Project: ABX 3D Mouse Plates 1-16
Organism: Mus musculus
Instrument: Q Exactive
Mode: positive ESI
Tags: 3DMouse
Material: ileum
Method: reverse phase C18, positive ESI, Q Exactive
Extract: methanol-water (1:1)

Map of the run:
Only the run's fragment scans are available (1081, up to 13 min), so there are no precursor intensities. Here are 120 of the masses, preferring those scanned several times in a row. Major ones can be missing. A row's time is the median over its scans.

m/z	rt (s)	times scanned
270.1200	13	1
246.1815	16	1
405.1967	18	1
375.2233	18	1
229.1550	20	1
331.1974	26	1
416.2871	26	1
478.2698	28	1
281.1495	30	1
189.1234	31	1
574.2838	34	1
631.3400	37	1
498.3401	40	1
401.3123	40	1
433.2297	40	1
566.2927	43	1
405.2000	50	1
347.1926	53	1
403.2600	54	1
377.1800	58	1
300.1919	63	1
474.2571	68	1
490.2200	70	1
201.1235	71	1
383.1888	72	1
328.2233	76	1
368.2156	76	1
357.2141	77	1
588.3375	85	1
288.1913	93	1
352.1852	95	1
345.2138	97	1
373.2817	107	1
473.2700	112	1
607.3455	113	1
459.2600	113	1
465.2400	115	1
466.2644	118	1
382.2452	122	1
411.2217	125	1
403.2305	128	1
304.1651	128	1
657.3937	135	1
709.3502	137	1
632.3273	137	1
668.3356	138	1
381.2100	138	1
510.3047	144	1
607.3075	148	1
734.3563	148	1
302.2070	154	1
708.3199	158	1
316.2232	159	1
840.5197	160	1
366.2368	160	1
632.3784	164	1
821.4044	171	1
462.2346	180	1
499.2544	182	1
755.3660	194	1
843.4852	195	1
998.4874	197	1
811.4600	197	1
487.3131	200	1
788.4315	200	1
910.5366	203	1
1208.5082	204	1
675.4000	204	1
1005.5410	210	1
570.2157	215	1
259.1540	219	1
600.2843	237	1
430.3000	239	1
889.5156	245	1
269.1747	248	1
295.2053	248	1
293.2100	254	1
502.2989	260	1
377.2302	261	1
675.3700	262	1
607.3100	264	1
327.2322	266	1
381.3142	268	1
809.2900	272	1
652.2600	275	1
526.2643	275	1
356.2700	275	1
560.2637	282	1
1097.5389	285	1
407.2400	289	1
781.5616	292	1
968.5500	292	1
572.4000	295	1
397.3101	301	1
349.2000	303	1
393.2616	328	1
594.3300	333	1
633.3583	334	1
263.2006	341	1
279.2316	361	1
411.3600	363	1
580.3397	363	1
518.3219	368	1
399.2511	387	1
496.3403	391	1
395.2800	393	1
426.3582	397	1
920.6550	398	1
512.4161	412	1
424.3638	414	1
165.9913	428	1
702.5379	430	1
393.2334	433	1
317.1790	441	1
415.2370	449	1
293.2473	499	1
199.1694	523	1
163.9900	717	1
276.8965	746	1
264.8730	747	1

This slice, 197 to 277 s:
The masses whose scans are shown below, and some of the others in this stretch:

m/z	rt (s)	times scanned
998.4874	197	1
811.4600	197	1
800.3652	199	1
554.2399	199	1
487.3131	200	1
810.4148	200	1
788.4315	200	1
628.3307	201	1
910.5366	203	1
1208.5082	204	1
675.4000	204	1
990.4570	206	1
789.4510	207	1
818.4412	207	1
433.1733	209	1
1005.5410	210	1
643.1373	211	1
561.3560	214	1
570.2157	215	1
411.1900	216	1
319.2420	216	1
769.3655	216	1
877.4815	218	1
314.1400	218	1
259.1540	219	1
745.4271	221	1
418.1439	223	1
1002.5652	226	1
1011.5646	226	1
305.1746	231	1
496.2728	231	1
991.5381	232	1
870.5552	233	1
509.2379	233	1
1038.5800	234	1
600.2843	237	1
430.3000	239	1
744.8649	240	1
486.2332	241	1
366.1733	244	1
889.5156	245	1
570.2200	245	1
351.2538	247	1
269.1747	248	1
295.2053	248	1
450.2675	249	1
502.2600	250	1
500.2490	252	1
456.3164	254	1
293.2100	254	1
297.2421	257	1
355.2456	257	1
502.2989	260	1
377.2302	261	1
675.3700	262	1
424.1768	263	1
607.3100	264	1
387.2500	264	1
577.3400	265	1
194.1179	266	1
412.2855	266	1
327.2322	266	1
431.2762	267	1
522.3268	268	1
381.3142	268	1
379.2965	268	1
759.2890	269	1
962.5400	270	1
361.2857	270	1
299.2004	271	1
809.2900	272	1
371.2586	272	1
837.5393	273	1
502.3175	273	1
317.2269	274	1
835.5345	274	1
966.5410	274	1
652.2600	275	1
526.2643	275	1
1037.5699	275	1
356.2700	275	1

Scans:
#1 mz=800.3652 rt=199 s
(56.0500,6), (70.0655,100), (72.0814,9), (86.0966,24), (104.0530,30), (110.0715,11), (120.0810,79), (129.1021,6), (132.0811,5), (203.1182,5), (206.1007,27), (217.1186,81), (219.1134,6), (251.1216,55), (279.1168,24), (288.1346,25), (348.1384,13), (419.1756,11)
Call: C38H54N7O10S+; most likely C38H53N7O10S as [M+H]+. No structure assigned. Likely class: Polypeptides.
Peaks: 56.0500 C3H6N+; 70.0655 C4H8N+; 72.0814 C4H10N+; 86.0966 C5H12N+; 104.0530 C4H10NS+; 110.0715 C5H8N3+; 120.0810 C8H10N+; 132.0811 C9H10N+; 203.1182 C12H15N2O+; 217.1186 C9H17N2O4+; 219.1134 C12H15N2O2+; 251.1216 C13H19N2OS+

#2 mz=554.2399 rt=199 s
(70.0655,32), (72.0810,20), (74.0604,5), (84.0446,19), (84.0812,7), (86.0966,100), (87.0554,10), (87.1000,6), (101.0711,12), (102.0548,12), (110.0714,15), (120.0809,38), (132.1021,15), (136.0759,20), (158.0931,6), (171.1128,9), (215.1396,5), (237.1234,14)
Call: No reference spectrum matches. Tentative formulas, best first: C31H32N5O5+ 0.10. Low-mass fragments fit 136.0759 C8H10NO+, 132.1021 C6H14NO2+, 120.0809 C8H10N+, 110.0714 C5H8N3+, 102.0548 C4H8NO2+, 101.0711 C4H9N2O+, 87.0554 C3H7N2O+, 86.0966 C5H12N+, 84.0812 C5H10N+, 84.0446 C4H6NO+, 74.0604 C3H8NO+, 72.0810 C4H10N+, 70.0655 C4H8N+. Commonly read as 136.0759 (tyrosine immonium), 120.0809 (phenylalanine immonium), 110.0714 (histidine immonium), though other structures fit.

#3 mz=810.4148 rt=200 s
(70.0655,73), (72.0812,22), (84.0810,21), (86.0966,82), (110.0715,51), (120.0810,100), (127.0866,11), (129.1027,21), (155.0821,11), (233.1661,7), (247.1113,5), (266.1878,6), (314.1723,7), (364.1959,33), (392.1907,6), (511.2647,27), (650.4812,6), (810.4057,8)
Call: C37H57N9NaO10+; most likely C37H57N9O10 as [M+Na]+. No structure assigned. Another ion of the same compound would help confirm this.
Peaks: 70.0655 C4H8N+; 72.0812 C4H10N+; 84.0810 C5H10N+; 86.0966 C5H12N+; 110.0715 C5H8N3+; 120.0810 C8H10N+; 127.0866 C6H11N2O+; 155.0821 C7H11N2O2+; 233.1661 C14H21N2O+; 810.4057 C37H57N9NaO10+ precursor

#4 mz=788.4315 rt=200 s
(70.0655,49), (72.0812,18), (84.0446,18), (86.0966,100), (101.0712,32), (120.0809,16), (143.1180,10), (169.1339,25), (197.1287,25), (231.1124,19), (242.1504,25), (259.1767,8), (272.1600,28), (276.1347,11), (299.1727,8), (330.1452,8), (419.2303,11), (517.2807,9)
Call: Appears at about the same time as scan 3, and together they fit one molecule, C37H57N9O10, as [M+Na]+ there and [M+H]+ here. That would make the ion C37H58N9O10+.
Peaks: 70.0655 C4H8N+; 72.0812 C4H10N+; 84.0446 C4H6NO+; 86.0966 C5H12N+; 101.0712 C4H9N2O+; 120.0809 C8H10N+; 143.1180 C7H15N2O+; 169.1339 C9H17N2O+; 197.1287 C10H17N2O2+; 231.1124 C13H15N2O2+; 242.1504 C11H20N3O3+; 259.1767 C11H23N4O3+; 272.1600 C12H22N3O4+; 276.1347 C14H18N3O3+; 330.1452 C17H20N3O4+

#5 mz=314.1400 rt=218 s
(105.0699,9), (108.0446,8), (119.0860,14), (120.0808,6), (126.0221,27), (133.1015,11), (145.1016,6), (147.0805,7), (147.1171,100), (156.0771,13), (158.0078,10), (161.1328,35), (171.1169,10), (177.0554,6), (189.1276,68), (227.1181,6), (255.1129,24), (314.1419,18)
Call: Tentative composition C15H24NO4S+.
Peaks: 105.0699 C8H9+; 108.0446 C6H6NO+; 119.0860 C9H11+ loss of C6H13NO4S; 120.0808 C8H10N+ loss of C7H14O4S; 126.0221 C2H8NO3S+ loss of C13H16O; 133.1015 C10H13+ loss of C5H11NO4S; 145.1016 C11H13+ loss of C4H11NO4S; 147.0805 C10H11O+ loss of C5H13NO3S; 147.1171 C11H15+ loss of C4H9NO4S; 161.1328 C12H17+ loss of C3H7NO4S; 171.1169 C13H15+; 177.0554 C10H9O3+; 189.1276 C13H17O+ loss of C2H7NO3S; 314.1419 C15H24NO4S+ precursor

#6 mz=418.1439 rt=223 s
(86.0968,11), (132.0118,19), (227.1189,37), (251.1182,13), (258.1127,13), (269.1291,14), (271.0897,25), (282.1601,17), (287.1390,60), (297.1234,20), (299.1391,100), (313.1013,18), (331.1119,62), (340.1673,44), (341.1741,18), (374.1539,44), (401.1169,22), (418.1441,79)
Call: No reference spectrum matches. Tentative formulas, best first: C20H24N3O5S+ 0.86. Top candidate: [M+H]+ of C20H23N3O5S. If C20H24N3O5S+: assigned product ions: 401.1169 C20H21N2O5S+, 374.1539 C19H24N3O3S+, 340.1673 C19H22N3O3+, 331.1119 C17H19N2O3S+, 313.1013 C17H17N2O2S+, 299.1391 C17H19N2O3+, 297.1234 C17H17N2O3+, 287.1390 C16H19N2O3+, 282.1601 C17H20N3O+, 271.0897 C15H15N2OS+, 269.1291 C16H17N2O2+, 251.1182 C16H15N2O+, 227.1189 C14H15N2O+, 132.0118 C4H6NO2S+, 86.0968 C5H12N+. Neutral losses: NH3 to 401.1169, CO2 to 374.1539.

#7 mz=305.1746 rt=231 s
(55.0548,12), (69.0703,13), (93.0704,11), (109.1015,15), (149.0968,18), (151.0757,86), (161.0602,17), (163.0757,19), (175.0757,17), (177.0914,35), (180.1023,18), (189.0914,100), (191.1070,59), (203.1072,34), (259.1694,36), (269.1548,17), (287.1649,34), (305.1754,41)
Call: The ion is C18H25O4+.
Peaks: 55.0548 C4H7+; 69.0703 C5H9+; 93.0704 C7H9+; 109.1015 C8H13+ loss of C10H12O4; 149.0968 C10H13O+ loss of C8H12O3; 151.0757 C9H11O2+ loss of C9H14O2; 161.0602 C10H9O2+ loss of C8H16O2; 163.0757 C10H11O2+ loss of C8H14O2; 175.0757 C11H11O2+ loss of C7H14O2; 177.0914 C11H13O2+ loss of C7H12O2; 189.0914 C12H13O2+ loss of C6H12O2; 191.1070 C12H15O2+ loss of C6H10O2; 203.1072 C13H15O2+ loss of C5H10O2; 259.1694 C17H23O2+ loss of CH2O2; 269.1548 C18H21O2+ loss of 2 H2O; 287.1649 C18H23O3+ loss of H2O; 305.1754 C18H25O4+ precursor

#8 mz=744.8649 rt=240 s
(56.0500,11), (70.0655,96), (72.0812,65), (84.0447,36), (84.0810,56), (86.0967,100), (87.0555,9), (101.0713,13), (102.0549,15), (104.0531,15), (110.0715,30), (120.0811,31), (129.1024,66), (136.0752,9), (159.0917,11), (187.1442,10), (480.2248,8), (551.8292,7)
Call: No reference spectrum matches. Formula: undetermined. Low-mass fragments fit 159.0917 C10H11N2+, 120.0811 C8H10N+, 110.0715 C5H8N3+, 102.0549 C4H8NO2+, 101.0713 C4H9N2O+, 87.0555 C3H7N2O+, 86.0967 C5H12N+, 84.0810 C5H10N+, 84.0447 C4H6NO+, 72.0812 C4H10N+, 70.0655 C4H8N+, 56.0500 C3H6N+. Commonly read as 120.0811 (phenylalanine immonium), 110.0715 (histidine immonium), 86.0967 (leucine or isoleucine immonium), though other structures fit.

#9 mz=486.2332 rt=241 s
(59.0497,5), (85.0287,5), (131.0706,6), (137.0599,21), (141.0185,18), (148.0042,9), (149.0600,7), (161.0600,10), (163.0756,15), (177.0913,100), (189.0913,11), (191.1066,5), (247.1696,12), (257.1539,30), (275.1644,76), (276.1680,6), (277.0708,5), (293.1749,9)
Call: C23H36NO10+; most likely C23H32O10 as [M+NH4]+. No structure assigned.
Peaks: 59.0497 C3H7O+; 85.0287 C4H5O2+; 131.0706 C6H11O3+; 137.0599 C8H9O2+; 141.0185 C6H5O4+; 149.0600 C9H9O2+; 161.0600 C10H9O2+; 163.0756 C10H11O2+; 177.0913 C11H13O2+; 189.0913 C12H13O2+; 191.1066 C12H15O2+; 247.1696 C16H23O2+; 257.1539 C17H21O2+; 275.1644 C17H23O3+; 293.1749 C17H25O4+ loss of C6H11NO6

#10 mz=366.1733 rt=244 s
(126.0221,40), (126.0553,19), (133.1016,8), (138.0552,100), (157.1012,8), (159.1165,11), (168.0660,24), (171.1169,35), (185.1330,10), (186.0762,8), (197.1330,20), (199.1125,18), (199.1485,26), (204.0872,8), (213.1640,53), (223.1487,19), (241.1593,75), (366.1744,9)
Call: Formula only (level 4): C19H27NO4S, [M+H]+.
Peaks: 126.0221 C2H8NO3S+; 126.0553 C6H8NO2+; 133.1016 C10H13+; 138.0552 C7H8NO2+; 157.1012 C12H13+; 159.1165 C12H15+; 168.0660 C8H10NO3+ loss of C11H18OS; 171.1169 C13H15+ loss of C6H13NO4S; 185.1330 C14H17+ loss of C5H11NO4S; 186.0762 C8H12NO4+ loss of C11H16S; 197.1330 C15H17+ loss of C4H11NO4S; 199.1125 C14H15O+ loss of C5H13NO3S; 199.1485 C15H19+ loss of C4H9NO4S; 213.1640 C16H21+ loss of C3H7NO4S; 223.1487 C17H19+; 241.1593 C17H21O+ loss of C2H7NO3S; 366.1744 C19H28NO4S+ precursor

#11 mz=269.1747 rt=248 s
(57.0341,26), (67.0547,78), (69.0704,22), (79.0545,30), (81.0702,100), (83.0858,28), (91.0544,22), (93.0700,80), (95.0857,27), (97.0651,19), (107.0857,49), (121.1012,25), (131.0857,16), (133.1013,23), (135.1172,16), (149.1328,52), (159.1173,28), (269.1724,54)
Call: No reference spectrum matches. Tentative formulas, best first: C15H25O4+ 0.89. Top candidate: [M+H]+ of C15H24O4. If C15H25O4+: fragment formulas: 159.1173 C12H15+, 149.1328 C11H17+, 135.1172 C10H15+, 133.1013 C10H13+, 131.0857 C10H11+, 121.1012 C9H13+, 107.0857 C8H11+, 97.0651 C6H9O+, 95.0857 C7H11+, 93.0700 C7H9+, 91.0544 C7H7+, 83.0858 C6H11+, 81.0702 C6H9+, 79.0545 C6H7+, 69.0704 C5H9+, 67.0547 C5H7+, 57.0341 C3H5O+.

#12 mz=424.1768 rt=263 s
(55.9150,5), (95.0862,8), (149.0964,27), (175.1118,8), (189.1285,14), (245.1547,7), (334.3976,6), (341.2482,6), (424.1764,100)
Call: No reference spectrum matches. Tentative formulas, best first: C24H26NO6+ 0.28. Low-mass fragments fit 149.0964 C10H13O+, 95.0862 C7H11+.

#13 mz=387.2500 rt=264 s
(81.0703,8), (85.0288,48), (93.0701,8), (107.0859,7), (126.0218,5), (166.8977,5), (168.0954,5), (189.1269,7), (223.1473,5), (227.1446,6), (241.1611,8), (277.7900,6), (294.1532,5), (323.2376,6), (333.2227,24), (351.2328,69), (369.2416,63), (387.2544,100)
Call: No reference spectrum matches. Formula: undetermined. Low-mass fragments fit 107.0859 C8H11+, 93.0701 C7H9+, 85.0288 C4H5O2+, 81.0703 C6H9+.

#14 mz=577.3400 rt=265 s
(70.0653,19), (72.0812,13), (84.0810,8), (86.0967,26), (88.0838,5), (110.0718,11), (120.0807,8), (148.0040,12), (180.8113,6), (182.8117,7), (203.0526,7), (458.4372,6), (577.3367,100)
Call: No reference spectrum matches. Formula: undetermined. Low-mass fragments fit 120.0807 C8H10N+, 86.0967 C5H12N+, 84.0810 C5H10N+, 72.0812 C4H10N+, 70.0653 C4H8N+. Commonly read as 120.0807 (phenylalanine immonium), 86.0967 (leucine or isoleucine immonium), 84.0810 (lysine or pipecolate immonium), though other structures fit.

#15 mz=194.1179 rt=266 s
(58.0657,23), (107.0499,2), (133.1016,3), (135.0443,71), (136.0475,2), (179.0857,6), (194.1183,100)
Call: [M]+ of C11H16NO2; best candidate, uncertain: (4-carboxyphenyl)methyl-trimethylazanium, C[N+](C)(C)Cc1ccc(C(=O)O)cc1.
Peaks: 58.0657 C3H8N+ loss of C8H8O2; 135.0443 C8H7O2+ loss of C3H9N; 194.1183 C11H16NO2+ precursor
Candidates for C11H16NO2 [M]+, with the chance of each: 57% (4-carboxyphenyl)methyl-trimethylazanium, C[N+](C)(C)Cc1ccc(C(=O)O)cc1; 6% (3-carboxyphenyl)methyl-trimethylazanium, C[N+](C)(C)Cc1cccc(C(=O)O)c1; 37% something else

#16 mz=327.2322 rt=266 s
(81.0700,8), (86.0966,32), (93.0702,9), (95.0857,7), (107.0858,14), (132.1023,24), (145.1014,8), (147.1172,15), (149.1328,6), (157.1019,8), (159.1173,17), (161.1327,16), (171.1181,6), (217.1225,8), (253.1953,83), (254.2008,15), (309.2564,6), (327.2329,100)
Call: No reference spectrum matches. Formula: undetermined. Low-mass fragments fit 161.1327 C12H17+, 159.1173 C12H15+, 157.1019 C12H13+, 149.1328 C11H17+, 147.1172 C11H15+, 145.1014 C11H13+, 107.0858 C8H11+, 95.0857 C7H11+, 93.0702 C7H9+, 86.0966 C5H12N+, 81.0700 C6H9+. Commonly read as 86.0966 (leucine or isoleucine immonium), though other structures fit.

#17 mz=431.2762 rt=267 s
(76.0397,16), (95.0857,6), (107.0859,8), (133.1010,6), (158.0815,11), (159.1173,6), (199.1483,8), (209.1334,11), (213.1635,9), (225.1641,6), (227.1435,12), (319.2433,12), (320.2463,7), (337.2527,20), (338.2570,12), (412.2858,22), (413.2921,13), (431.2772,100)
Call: Tentative composition C24H40NaO5+.
Peaks: 95.0857 C7H11+; 107.0859 C8H11+; 133.1010 C10H13+; 159.1173 C12H15+; 199.1483 C15H19+; 209.1334 C16H17+; 213.1635 C16H21+; 225.1641 C17H21+; 227.1435 C16H19O+; 337.2527 C24H33O+; 431.2772 C24H40NaO5+ precursor

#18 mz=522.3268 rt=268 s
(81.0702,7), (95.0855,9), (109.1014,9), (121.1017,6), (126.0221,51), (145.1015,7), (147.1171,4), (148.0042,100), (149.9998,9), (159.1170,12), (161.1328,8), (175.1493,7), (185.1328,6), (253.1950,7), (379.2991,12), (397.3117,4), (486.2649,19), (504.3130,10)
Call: Tentative composition C29H48NO5S+. A better scan would help confirm this.

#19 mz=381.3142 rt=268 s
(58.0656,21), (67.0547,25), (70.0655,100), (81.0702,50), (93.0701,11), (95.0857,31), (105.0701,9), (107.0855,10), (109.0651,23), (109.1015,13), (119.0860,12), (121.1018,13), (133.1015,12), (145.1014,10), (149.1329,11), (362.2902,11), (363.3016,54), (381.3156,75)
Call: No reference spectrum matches. Formula: undetermined. Low-mass fragments fit 149.1329 C11H17+, 145.1014 C11H13+, 133.1015 C10H13+, 121.1018 C9H13+, 119.0860 C9H11+, 109.1015 C8H13+, 109.0651 C7H9O+, 107.0855 C8H11+, 105.0701 C8H9+, 95.0857 C7H11+, 93.0701 C7H9+, 81.0702 C6H9+, 70.0655 C4H8N+, 67.0547 C5H7+, 58.0656 C3H8N+. Commonly read as 70.0655 (proline immonium), though other structures fit.

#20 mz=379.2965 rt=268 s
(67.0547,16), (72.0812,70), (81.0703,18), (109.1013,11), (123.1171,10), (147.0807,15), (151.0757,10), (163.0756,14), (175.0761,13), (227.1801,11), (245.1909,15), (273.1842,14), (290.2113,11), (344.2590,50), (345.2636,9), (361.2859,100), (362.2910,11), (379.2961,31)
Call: C22H39N2O3+; most likely C22H38N2O3 as [M+H]+. No structure assigned.
Peaks: 67.0547 C5H7+; 72.0812 C4H10N+; 81.0703 C6H9+; 109.1013 C8H13+; 123.1171 C9H15+; 147.0807 C10H11O+; 151.0757 C9H11O2+; 163.0756 C10H11O2+; 175.0761 C11H11O2+; 245.1909 C17H25O+ loss of C5H14N2O2; 290.2113 C18H28NO2+ loss of C4H11NO; 344.2590 C22H34NO2+ loss of H2O + NH3; 361.2859 C22H37N2O2+ loss of H2O; 379.2961 C22H39N2O3+ precursor

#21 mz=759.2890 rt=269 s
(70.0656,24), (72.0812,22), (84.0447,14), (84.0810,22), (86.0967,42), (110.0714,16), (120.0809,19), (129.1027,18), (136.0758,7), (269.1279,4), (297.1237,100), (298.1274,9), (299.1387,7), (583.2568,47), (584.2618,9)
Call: Tentative composition C39H43N4O12+. Likely class: Tetrapyrroles and derivatives.
Peaks: 70.0656 C4H8N+; 72.0812 C4H10N+; 84.0447 C4H6NO+; 84.0810 C5H10N+; 86.0967 C5H12N+; 110.0714 C5H8N3+; 120.0809 C8H10N+; 136.0758 C8H10NO+; 297.1237 C17H17N2O3+; 299.1387 C17H19N2O3+; 583.2568 C33H35N4O6+ loss of C6H8O6

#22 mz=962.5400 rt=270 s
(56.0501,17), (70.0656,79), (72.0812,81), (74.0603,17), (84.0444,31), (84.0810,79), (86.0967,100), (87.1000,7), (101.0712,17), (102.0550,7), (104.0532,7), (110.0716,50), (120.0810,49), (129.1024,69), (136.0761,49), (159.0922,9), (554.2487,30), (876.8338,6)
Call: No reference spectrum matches. Formula: undetermined. Low-mass fragments fit 159.0922 C10H11N2+, 136.0761 C8H10NO+, 120.0810 C8H10N+, 110.0716 C5H8N3+, 102.0550 C4H8NO2+, 101.0712 C4H9N2O+, 86.0967 C5H12N+, 84.0810 C5H10N+, 84.0444 C4H6NO+, 74.0603 C3H8NO+, 72.0812 C4H10N+, 70.0656 C4H8N+, 56.0501 C3H6N+. Commonly read as 136.0761 (tyrosine immonium), 120.0810 (phenylalanine immonium), 110.0716 (histidine immonium), though other structures fit.

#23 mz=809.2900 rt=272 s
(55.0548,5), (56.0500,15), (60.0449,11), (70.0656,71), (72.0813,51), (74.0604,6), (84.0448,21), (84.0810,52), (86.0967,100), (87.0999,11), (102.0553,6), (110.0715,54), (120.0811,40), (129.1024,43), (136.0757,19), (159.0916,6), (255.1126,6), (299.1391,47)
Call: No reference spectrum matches. Formula: undetermined. Low-mass fragments fit 159.0916 C10H11N2+, 136.0757 C8H10NO+, 120.0811 C8H10N+, 110.0715 C5H8N3+, 102.0553 C4H8NO2+, 86.0967 C5H12N+, 84.0810 C5H10N+, 84.0448 C4H6NO+, 74.0604 C3H8NO+, 72.0813 C4H10N+, 70.0656 C4H8N+, 60.0449 C2H6NO+, 56.0500 C3H6N+, 55.0548 C4H7+. Commonly read as 136.0757 (tyrosine immonium), 120.0811 (phenylalanine immonium), 110.0715 (histidine immonium), though other structures fit.

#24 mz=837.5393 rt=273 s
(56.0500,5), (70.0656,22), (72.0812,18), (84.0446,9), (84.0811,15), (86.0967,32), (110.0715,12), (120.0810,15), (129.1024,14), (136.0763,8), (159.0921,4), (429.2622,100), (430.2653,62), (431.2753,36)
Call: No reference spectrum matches. Formula: undetermined. Low-mass fragments fit 136.0763 C8H10NO+, 120.0810 C8H10N+, 110.0715 C5H8N3+, 86.0967 C5H12N+, 84.0811 C5H10N+, 84.0446 C4H6NO+, 72.0812 C4H10N+, 70.0656 C4H8N+. Commonly read as 86.0967 (leucine or isoleucine immonium), 70.0656 (proline immonium), though other structures fit.

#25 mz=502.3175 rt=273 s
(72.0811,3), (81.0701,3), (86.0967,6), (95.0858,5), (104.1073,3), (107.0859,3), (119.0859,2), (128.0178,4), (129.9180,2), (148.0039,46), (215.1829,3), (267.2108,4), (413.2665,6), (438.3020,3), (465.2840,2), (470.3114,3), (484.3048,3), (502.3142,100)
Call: Tentative composition C29H44NO6+. A better scan would help confirm this.
Peaks: 72.0811 C4H10N+; 81.0701 C6H9+; 86.0967 C5H12N+; 95.0858 C7H11+; 104.1073 C5H14NO+; 107.0859 C8H11+; 119.0859 C9H11+; 267.2108 C20H27+; 438.3020 C28H40NO3+ loss of CH2O2 + H2O; 484.3048 C29H42NO5+ loss of H2O; 502.3142 C29H44NO6+ precursor
Candidates, with the chance of each: 10% Glu-aMCA, CC(CCC(=O)NC(CCC(=O)O)C(=O)O)C1CCC2C3C(O)C(O)C4CC(O)CCC4(C)C3CCC12C as [M+H-2H2O]+ (in silico); 5% 7-oxoglutamylolithochoic acid, CC(CCC(=O)NC(CCC(=O)O)C(=O)O)C1CCC2C3C(=O)CC4CC(O)CCC4(C)C3CCC12C as [M+H-H2O]+; 85% something else

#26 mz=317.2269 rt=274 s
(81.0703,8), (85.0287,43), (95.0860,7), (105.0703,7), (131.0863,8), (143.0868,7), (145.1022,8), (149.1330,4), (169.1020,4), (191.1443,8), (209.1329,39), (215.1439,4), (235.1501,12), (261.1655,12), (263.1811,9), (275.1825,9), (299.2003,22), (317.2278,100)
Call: Tentative composition C24H29+. A better scan would help confirm this.

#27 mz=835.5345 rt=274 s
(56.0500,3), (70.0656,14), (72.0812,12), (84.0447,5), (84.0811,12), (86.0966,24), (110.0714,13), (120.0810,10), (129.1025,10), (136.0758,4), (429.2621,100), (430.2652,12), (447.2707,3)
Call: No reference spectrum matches. Formula: undetermined. Low-mass fragments fit 120.0810 C8H10N+, 110.0714 C5H8N3+, 86.0966 C5H12N+, 84.0811 C5H10N+, 84.0447 C4H6NO+, 72.0812 C4H10N+, 70.0656 C4H8N+. Commonly read as 86.0966 (leucine or isoleucine immonium), though other structures fit.

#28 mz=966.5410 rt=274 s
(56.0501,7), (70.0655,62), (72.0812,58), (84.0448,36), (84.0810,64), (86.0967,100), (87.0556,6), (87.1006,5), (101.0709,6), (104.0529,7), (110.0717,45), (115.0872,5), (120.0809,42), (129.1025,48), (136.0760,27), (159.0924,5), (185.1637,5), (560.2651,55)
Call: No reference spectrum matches. Formula: undetermined. Low-mass fragments fit 136.0760 C8H10NO+, 120.0809 C8H10N+, 110.0717 C5H8N3+, 101.0709 C4H9N2O+, 87.0556 C3H7N2O+, 86.0967 C5H12N+, 84.0810 C5H10N+, 84.0448 C4H6NO+, 72.0812 C4H10N+, 70.0655 C4H8N+, 56.0501 C3H6N+. Commonly read as 136.0760 (tyrosine immonium), 120.0809 (phenylalanine immonium), 110.0717 (histidine immonium), though other structures fit.

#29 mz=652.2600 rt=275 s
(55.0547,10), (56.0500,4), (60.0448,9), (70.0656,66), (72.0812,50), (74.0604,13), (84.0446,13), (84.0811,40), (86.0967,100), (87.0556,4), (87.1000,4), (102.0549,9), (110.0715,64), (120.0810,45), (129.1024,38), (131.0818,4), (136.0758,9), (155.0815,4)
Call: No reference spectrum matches. Formula: undetermined. Low-mass fragments fit 136.0758 C8H10NO+, 120.0810 C8H10N+, 110.0715 C5H8N3+, 102.0549 C4H8NO2+, 86.0967 C5H12N+, 84.0811 C5H10N+, 84.0446 C4H6NO+, 74.0604 C3H8NO+, 72.0812 C4H10N+, 70.0656 C4H8N+, 60.0448 C2H6NO+, 55.0547 C4H7+. Commonly read as 120.0810 (phenylalanine immonium), 110.0715 (histidine immonium), 86.0967 (leucine or isoleucine immonium), though other structures fit.

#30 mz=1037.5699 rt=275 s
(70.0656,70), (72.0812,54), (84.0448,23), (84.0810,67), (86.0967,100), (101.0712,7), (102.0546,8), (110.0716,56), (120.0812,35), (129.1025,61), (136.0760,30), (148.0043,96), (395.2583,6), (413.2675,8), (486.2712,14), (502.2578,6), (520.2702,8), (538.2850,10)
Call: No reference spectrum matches. Formula: undetermined. Low-mass fragments fit 136.0760 C8H10NO+, 120.0812 C8H10N+, 110.0716 C5H8N3+, 102.0546 C4H8NO2+, 101.0712 C4H9N2O+, 86.0967 C5H12N+, 84.0810 C5H10N+, 84.0448 C4H6NO+, 72.0812 C4H10N+, 70.0656 C4H8N+. Commonly read as 136.0760 (tyrosine immonium), 120.0812 (phenylalanine immonium), 110.0716 (histidine immonium), though other structures fit.

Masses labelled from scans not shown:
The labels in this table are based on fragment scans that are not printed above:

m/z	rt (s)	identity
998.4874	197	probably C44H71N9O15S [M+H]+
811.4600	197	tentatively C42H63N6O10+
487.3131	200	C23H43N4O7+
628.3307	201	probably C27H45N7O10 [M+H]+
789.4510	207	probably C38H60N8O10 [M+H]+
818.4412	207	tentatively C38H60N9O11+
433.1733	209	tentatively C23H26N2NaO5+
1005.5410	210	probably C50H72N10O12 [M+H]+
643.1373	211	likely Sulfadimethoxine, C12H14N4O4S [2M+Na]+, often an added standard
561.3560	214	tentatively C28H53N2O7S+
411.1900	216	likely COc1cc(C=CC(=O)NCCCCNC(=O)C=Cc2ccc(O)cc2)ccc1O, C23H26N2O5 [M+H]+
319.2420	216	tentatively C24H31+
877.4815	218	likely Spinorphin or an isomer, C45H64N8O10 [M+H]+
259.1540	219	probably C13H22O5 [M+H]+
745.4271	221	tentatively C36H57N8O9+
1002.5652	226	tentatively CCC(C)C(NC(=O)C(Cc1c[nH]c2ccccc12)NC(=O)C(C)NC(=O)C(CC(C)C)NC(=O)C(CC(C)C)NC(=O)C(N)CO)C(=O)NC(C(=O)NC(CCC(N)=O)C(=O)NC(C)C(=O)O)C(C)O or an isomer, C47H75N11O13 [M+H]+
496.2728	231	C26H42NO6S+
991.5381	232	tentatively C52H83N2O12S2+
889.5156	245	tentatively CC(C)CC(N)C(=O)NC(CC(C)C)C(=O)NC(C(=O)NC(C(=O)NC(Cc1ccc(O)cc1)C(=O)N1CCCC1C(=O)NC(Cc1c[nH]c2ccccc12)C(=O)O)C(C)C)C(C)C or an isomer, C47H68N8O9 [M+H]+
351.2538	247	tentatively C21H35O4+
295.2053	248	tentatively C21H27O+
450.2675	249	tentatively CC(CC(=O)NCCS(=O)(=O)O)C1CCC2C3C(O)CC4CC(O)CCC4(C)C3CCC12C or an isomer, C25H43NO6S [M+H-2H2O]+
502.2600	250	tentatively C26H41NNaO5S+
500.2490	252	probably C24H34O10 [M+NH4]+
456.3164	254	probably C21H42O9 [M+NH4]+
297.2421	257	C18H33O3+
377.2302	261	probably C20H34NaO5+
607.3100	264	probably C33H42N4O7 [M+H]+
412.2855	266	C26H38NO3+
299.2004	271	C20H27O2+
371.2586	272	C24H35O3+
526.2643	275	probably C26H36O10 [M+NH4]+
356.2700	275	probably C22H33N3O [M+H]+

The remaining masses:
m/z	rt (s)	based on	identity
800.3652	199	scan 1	probably C38H53N7O10S [M+H]+
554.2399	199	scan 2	unknown
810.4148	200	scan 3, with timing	probably [M+Na]+ of the molecule that gives 788.4315 (C37H57N9O10)
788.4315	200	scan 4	probably C37H57N9O10 [M+H]+
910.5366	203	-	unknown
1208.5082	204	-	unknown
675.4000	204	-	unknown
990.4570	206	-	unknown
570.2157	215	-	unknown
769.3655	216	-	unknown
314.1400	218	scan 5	tentatively C15H24NO4S+
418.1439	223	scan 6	unknown
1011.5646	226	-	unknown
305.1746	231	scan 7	C18H25O4+
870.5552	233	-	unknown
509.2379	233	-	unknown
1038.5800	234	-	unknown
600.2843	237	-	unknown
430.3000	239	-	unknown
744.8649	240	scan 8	unknown
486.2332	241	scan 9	probably C23H32O10 [M+NH4]+
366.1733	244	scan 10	probably C19H27NO4S [M+H]+
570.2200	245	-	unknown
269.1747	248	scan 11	unknown
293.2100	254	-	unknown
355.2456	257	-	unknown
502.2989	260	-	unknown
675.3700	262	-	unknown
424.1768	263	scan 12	unknown
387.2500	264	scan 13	unknown
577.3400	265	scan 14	unknown
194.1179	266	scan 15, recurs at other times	tentatively (4-carboxyphenyl)methyl-trimethylazanium, C11H16NO2 [M]+, usually a lab contaminant (perhaps background, or a peak's tail)
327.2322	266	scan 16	unknown
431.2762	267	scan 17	tentatively C24H40NaO5+
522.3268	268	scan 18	tentatively C29H48NO5S+
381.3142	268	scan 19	unknown
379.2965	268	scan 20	probably C22H38N2O3 [M+H]+
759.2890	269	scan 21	tentatively C39H43N4O12+
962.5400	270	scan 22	unknown
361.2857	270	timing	probably [M+H-H2O]+ of the molecule that gives 379.2965 (C22H38N2O3)
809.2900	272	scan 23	unknown
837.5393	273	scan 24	unknown
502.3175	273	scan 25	tentatively C29H44NO6+
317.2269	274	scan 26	tentatively C24H29+
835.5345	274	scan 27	unknown
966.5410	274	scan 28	unknown
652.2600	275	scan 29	unknown
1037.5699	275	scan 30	unknown

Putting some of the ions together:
- At 200 s, 2 masses probably come from one molecule, C37H57N9O10: 788.4315 [M+H]+ and 810.4148 [M+Na]+.
- At 268 s, 2 masses probably come from one molecule, C22H38N2O3: 379.2965 [M+H]+ and 361.2857 [M+H-H2O]+.